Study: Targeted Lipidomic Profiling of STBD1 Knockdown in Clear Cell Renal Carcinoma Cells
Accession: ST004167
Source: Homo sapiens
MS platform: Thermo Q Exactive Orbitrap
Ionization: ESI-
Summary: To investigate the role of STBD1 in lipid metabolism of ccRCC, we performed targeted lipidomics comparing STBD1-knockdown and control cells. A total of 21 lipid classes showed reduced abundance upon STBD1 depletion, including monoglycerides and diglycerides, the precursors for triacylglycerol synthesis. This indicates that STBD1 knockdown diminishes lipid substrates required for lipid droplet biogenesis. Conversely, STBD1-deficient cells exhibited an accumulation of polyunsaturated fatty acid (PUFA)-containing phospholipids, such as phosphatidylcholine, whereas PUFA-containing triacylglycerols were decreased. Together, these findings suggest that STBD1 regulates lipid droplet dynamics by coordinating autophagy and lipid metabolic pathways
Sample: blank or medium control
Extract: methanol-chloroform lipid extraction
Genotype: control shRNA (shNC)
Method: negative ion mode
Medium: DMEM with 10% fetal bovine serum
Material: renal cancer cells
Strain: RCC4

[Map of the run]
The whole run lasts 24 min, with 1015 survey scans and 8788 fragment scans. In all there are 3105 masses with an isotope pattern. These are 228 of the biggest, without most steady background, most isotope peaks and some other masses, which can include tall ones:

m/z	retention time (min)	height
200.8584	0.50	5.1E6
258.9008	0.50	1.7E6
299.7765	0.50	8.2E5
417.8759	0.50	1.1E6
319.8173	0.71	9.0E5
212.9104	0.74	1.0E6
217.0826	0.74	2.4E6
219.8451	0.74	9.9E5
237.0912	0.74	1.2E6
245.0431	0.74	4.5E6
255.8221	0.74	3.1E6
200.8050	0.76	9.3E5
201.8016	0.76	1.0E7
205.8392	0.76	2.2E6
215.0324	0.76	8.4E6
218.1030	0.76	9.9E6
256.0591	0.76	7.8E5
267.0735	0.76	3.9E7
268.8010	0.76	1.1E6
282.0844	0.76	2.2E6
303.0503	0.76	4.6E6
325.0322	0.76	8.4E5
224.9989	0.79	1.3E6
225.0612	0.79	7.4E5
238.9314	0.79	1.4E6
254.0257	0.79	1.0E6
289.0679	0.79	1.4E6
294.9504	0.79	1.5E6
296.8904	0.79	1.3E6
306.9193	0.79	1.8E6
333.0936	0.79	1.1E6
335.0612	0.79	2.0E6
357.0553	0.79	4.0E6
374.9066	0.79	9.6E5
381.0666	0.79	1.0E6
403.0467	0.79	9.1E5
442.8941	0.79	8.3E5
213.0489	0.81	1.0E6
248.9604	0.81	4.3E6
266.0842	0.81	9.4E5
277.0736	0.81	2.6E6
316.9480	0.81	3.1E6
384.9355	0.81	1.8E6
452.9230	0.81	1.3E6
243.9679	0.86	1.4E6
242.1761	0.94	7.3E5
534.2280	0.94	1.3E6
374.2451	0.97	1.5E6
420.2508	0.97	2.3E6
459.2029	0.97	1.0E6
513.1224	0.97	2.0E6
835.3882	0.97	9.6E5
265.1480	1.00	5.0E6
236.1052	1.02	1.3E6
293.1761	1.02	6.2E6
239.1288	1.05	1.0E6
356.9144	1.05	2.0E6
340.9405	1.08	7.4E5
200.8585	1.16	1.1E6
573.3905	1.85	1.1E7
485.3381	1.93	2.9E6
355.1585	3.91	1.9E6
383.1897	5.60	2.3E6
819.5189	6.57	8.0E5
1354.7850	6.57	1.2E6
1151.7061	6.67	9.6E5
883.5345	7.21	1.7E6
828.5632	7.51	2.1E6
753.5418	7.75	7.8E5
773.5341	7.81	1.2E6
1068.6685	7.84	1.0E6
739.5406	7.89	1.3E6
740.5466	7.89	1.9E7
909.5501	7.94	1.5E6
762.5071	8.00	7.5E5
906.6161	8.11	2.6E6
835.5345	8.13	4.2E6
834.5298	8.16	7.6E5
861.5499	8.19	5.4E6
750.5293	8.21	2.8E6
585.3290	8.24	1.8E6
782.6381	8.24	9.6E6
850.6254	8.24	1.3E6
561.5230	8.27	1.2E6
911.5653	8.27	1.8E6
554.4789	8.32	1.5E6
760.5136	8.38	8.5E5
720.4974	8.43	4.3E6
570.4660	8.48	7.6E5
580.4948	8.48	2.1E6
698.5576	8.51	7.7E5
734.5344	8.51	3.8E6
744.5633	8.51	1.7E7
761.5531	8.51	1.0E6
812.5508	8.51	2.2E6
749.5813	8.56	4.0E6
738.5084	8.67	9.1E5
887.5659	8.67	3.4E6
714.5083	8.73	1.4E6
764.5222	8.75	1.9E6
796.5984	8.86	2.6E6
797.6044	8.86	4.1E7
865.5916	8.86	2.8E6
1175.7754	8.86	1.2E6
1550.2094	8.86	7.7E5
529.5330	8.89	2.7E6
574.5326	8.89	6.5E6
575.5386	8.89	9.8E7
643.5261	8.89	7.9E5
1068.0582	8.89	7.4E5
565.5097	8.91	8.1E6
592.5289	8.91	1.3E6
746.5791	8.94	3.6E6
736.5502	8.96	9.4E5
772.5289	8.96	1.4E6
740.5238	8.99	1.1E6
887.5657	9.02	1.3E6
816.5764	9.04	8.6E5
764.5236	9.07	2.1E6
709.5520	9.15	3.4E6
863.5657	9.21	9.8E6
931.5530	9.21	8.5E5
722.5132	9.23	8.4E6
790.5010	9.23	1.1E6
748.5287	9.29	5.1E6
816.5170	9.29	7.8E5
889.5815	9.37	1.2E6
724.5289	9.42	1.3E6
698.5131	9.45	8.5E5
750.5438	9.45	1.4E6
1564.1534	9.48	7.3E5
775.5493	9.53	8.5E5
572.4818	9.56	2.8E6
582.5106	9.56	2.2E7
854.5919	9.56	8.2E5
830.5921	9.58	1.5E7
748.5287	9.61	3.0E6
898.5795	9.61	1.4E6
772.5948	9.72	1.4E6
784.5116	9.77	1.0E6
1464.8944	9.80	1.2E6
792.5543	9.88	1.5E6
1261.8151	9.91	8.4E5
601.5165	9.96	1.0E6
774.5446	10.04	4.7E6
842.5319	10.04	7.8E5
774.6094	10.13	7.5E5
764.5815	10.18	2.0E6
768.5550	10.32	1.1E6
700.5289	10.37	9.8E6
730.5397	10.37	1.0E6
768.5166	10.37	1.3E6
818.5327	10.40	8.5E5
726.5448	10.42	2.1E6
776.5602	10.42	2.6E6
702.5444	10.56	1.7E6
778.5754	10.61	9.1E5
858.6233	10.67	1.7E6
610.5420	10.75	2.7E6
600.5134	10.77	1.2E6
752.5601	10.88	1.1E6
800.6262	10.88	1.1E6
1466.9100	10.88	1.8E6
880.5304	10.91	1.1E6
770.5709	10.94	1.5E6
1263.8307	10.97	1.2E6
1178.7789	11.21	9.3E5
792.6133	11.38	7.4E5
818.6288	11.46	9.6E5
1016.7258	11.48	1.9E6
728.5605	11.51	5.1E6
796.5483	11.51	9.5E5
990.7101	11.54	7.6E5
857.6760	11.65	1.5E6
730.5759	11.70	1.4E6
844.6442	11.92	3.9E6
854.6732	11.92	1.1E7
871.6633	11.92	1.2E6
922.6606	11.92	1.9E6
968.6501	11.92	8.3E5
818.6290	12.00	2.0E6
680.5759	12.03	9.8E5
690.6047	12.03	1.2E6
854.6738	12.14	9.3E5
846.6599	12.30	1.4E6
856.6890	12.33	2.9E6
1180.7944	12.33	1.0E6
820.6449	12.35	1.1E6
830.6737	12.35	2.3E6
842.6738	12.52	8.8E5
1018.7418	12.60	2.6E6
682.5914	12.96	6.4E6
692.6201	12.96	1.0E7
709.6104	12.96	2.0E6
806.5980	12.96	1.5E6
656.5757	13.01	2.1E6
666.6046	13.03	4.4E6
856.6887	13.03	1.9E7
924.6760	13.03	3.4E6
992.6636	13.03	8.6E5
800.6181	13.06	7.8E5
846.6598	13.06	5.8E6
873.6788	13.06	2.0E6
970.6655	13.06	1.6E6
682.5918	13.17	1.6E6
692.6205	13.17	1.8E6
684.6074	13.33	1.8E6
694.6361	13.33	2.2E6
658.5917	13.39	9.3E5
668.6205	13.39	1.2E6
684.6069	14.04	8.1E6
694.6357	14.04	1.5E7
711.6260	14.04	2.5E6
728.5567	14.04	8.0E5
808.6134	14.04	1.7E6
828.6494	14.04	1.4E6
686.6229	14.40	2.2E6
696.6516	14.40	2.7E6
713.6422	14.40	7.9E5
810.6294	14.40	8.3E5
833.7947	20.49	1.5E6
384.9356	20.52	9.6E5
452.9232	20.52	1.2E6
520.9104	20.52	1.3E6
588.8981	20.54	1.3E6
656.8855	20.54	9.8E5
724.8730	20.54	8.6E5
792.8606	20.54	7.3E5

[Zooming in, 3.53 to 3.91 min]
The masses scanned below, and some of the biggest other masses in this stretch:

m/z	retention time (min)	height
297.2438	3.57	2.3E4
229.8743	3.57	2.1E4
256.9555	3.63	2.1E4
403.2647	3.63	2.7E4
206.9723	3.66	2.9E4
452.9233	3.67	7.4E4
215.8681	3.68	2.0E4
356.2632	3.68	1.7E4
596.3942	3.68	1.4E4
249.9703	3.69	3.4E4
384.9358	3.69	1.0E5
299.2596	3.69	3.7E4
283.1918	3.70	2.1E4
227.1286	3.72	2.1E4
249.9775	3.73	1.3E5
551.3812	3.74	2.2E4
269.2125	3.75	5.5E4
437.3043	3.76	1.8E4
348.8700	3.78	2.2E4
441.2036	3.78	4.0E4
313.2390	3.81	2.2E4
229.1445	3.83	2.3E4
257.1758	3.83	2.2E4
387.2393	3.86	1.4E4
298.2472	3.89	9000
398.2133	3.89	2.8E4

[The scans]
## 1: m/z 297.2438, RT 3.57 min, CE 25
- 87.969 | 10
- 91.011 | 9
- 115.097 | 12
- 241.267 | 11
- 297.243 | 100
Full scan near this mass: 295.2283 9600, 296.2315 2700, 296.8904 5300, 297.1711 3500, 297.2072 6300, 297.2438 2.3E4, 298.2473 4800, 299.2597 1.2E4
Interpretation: Best ion formula, uncertain: C18H33O3-.

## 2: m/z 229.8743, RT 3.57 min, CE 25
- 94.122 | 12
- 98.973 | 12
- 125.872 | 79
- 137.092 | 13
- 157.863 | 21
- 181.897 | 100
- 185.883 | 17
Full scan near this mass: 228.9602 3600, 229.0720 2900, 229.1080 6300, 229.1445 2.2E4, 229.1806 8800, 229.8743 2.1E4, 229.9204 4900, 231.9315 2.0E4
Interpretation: Reads as inorganic or metal-containing ion. Estimated probability 0.80.

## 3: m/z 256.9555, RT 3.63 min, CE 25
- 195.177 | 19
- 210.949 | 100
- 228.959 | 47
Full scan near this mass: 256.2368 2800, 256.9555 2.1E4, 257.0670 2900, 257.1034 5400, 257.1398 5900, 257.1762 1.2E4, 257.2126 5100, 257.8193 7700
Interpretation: Reads as inorganic or metal-containing ion. This scan alone may not settle the call. Estimated probability 0.78. The spectrum may be mixed.

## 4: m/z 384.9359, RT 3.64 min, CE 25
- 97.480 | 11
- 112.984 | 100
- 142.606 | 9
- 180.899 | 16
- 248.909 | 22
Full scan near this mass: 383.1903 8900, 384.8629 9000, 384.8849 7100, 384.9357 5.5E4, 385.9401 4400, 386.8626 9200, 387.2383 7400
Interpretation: Likely salt cluster ion: C6O6F9Na2-. Estimated probability 0.94.

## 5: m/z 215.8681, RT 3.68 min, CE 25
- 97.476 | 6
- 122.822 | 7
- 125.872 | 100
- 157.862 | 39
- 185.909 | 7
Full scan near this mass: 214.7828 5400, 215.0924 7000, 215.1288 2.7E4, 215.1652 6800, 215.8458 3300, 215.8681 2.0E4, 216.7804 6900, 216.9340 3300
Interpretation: Reads as inorganic or metal-containing ion. This scan alone may not settle the call. Estimated probability 0.78.

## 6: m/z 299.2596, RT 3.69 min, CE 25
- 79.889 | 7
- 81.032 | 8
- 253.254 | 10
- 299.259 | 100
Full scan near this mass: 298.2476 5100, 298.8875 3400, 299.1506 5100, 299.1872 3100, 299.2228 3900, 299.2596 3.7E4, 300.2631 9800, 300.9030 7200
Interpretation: Ion formula C18H35O3-; adduct and structure open.

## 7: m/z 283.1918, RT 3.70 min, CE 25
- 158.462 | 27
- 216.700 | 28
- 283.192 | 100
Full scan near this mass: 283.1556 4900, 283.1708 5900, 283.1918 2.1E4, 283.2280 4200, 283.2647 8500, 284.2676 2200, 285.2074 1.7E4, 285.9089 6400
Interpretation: Best ion formula, uncertain: C16H27O4-. This scan alone may not settle the call. The spectrum may be mixed.

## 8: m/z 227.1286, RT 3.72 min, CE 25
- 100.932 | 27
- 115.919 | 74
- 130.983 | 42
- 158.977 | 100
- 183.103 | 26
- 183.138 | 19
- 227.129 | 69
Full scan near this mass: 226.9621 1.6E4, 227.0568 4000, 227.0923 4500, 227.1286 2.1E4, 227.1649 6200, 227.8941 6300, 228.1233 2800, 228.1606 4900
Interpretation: Reads as inorganic or metal-containing ion. Estimated probability 0.80. The spectrum may be mixed.

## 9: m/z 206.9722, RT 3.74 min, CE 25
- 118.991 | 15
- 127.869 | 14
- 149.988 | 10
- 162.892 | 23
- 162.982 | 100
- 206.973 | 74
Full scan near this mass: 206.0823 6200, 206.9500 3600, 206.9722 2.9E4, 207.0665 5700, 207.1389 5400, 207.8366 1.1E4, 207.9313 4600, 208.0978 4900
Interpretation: Reads as inorganic or metal-containing ion. This scan alone may not settle the call. Estimated probability 0.78.

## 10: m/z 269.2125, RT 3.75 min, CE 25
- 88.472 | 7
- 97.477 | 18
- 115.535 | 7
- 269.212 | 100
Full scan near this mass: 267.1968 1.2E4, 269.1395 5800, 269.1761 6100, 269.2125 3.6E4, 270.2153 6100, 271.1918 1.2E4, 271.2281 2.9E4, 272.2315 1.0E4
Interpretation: Best ion formula, uncertain: C16H29O3-. This scan alone may not settle the call.

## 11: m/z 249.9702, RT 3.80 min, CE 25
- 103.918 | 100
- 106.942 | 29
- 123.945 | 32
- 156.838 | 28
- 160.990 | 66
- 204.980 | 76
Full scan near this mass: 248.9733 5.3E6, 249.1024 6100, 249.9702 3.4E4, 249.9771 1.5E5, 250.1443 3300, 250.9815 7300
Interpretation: Reads as inorganic or metal-containing ion. Estimated probability 0.80. The spectrum may be mixed.

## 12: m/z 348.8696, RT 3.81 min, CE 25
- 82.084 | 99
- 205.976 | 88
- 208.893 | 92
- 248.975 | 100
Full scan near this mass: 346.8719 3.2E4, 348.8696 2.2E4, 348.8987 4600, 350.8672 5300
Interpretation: Reads as inorganic or metal-containing ion. Estimated probability 0.65.

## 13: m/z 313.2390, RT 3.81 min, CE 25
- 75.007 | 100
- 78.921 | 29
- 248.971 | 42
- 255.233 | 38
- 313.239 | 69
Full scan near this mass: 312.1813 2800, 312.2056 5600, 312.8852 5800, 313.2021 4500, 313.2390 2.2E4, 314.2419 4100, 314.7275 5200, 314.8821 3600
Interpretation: Best ion formula, uncertain: C18H33O4-. This scan alone may not settle the call. Some main peaks are unassigned, so the spectrum may be mixed.

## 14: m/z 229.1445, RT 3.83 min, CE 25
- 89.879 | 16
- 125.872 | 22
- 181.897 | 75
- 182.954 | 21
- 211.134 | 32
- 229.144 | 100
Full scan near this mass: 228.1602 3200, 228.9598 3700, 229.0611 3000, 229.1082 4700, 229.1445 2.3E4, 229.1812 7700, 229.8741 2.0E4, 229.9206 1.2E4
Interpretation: Best ion formula, uncertain: C12H21O4-.

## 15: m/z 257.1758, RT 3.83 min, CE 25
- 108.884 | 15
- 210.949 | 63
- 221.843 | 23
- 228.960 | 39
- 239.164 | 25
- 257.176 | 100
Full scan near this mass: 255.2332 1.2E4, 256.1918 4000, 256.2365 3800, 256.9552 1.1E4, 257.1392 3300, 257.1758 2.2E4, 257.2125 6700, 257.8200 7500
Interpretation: Best ion formula, uncertain: C14H25O4-.

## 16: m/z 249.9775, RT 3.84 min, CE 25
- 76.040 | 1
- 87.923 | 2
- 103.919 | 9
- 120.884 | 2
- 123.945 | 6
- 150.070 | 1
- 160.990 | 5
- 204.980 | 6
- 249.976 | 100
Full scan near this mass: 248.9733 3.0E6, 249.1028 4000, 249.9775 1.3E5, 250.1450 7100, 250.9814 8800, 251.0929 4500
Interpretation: Reads as inorganic or metal-containing ion. Estimated probability 0.80.

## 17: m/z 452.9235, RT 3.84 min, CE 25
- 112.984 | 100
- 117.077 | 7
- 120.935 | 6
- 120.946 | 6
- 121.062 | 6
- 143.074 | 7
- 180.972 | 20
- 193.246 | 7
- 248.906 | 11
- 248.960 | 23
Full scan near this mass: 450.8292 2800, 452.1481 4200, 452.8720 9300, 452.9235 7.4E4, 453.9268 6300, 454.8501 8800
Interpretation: Reads as inorganic or metal-containing ion. Estimated probability 0.80.

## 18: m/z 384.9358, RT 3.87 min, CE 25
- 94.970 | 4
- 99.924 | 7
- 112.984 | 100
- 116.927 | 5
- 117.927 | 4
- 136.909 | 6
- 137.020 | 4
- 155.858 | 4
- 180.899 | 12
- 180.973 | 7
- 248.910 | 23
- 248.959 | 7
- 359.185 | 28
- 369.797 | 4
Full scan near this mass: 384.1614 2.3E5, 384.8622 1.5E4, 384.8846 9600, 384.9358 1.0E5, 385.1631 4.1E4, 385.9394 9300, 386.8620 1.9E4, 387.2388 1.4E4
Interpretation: Likely salt cluster ion: C6O6F9Na2-. Estimated probability 0.94.

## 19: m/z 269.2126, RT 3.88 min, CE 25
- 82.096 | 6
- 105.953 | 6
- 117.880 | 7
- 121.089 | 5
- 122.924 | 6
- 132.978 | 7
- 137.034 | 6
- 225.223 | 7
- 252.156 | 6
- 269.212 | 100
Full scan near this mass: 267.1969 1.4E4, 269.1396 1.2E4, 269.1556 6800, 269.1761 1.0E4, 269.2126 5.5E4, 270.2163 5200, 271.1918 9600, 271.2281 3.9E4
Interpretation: Best ion formula, uncertain: C16H29O3-. This scan alone may not settle the call.

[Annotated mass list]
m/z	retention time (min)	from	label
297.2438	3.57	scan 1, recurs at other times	tentatively C18H33O3- (perhaps background, or a peak's tail)
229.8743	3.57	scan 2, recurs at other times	probably an inorganic or metal-containing ion (perhaps background, or a peak's tail)
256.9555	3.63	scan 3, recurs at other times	probably an inorganic or metal-containing ion (perhaps background, or a peak's tail)
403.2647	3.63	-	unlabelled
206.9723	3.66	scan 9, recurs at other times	probably an inorganic or metal-containing ion (perhaps background, or a peak's tail)
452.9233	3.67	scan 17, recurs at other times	probably an inorganic or metal-containing ion (perhaps background, or a peak's tail)
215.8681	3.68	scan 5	probably an inorganic or metal-containing ion
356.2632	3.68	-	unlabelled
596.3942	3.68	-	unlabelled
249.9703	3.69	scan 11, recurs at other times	probably an inorganic or metal-containing ion (perhaps background, or a peak's tail)
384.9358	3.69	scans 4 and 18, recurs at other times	probably a salt cluster ion (perhaps background, or a peak's tail)
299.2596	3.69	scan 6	probably C18H35O3-
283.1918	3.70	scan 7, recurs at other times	tentatively C16H27O4- (the spectrum may be mixed) (perhaps background, or a peak's tail)
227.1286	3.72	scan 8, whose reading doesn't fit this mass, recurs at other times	unlabelled (perhaps background, or a peak's tail)
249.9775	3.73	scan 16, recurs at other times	probably an inorganic or metal-containing ion (perhaps background, or a peak's tail)
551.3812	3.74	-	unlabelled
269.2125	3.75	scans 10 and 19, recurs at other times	tentatively C16H29O3- (perhaps background, or a peak's tail)
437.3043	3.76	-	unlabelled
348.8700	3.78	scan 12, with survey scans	probably an isotope peak of 346.8722
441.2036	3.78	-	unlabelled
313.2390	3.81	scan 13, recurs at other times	tentatively C18H33O4- (the spectrum may be mixed) (perhaps background, or a peak's tail)
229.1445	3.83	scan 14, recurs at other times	tentatively C12H21O4- (perhaps background, or a peak's tail)
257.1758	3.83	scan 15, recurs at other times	tentatively C14H25O4- (perhaps background, or a peak's tail)
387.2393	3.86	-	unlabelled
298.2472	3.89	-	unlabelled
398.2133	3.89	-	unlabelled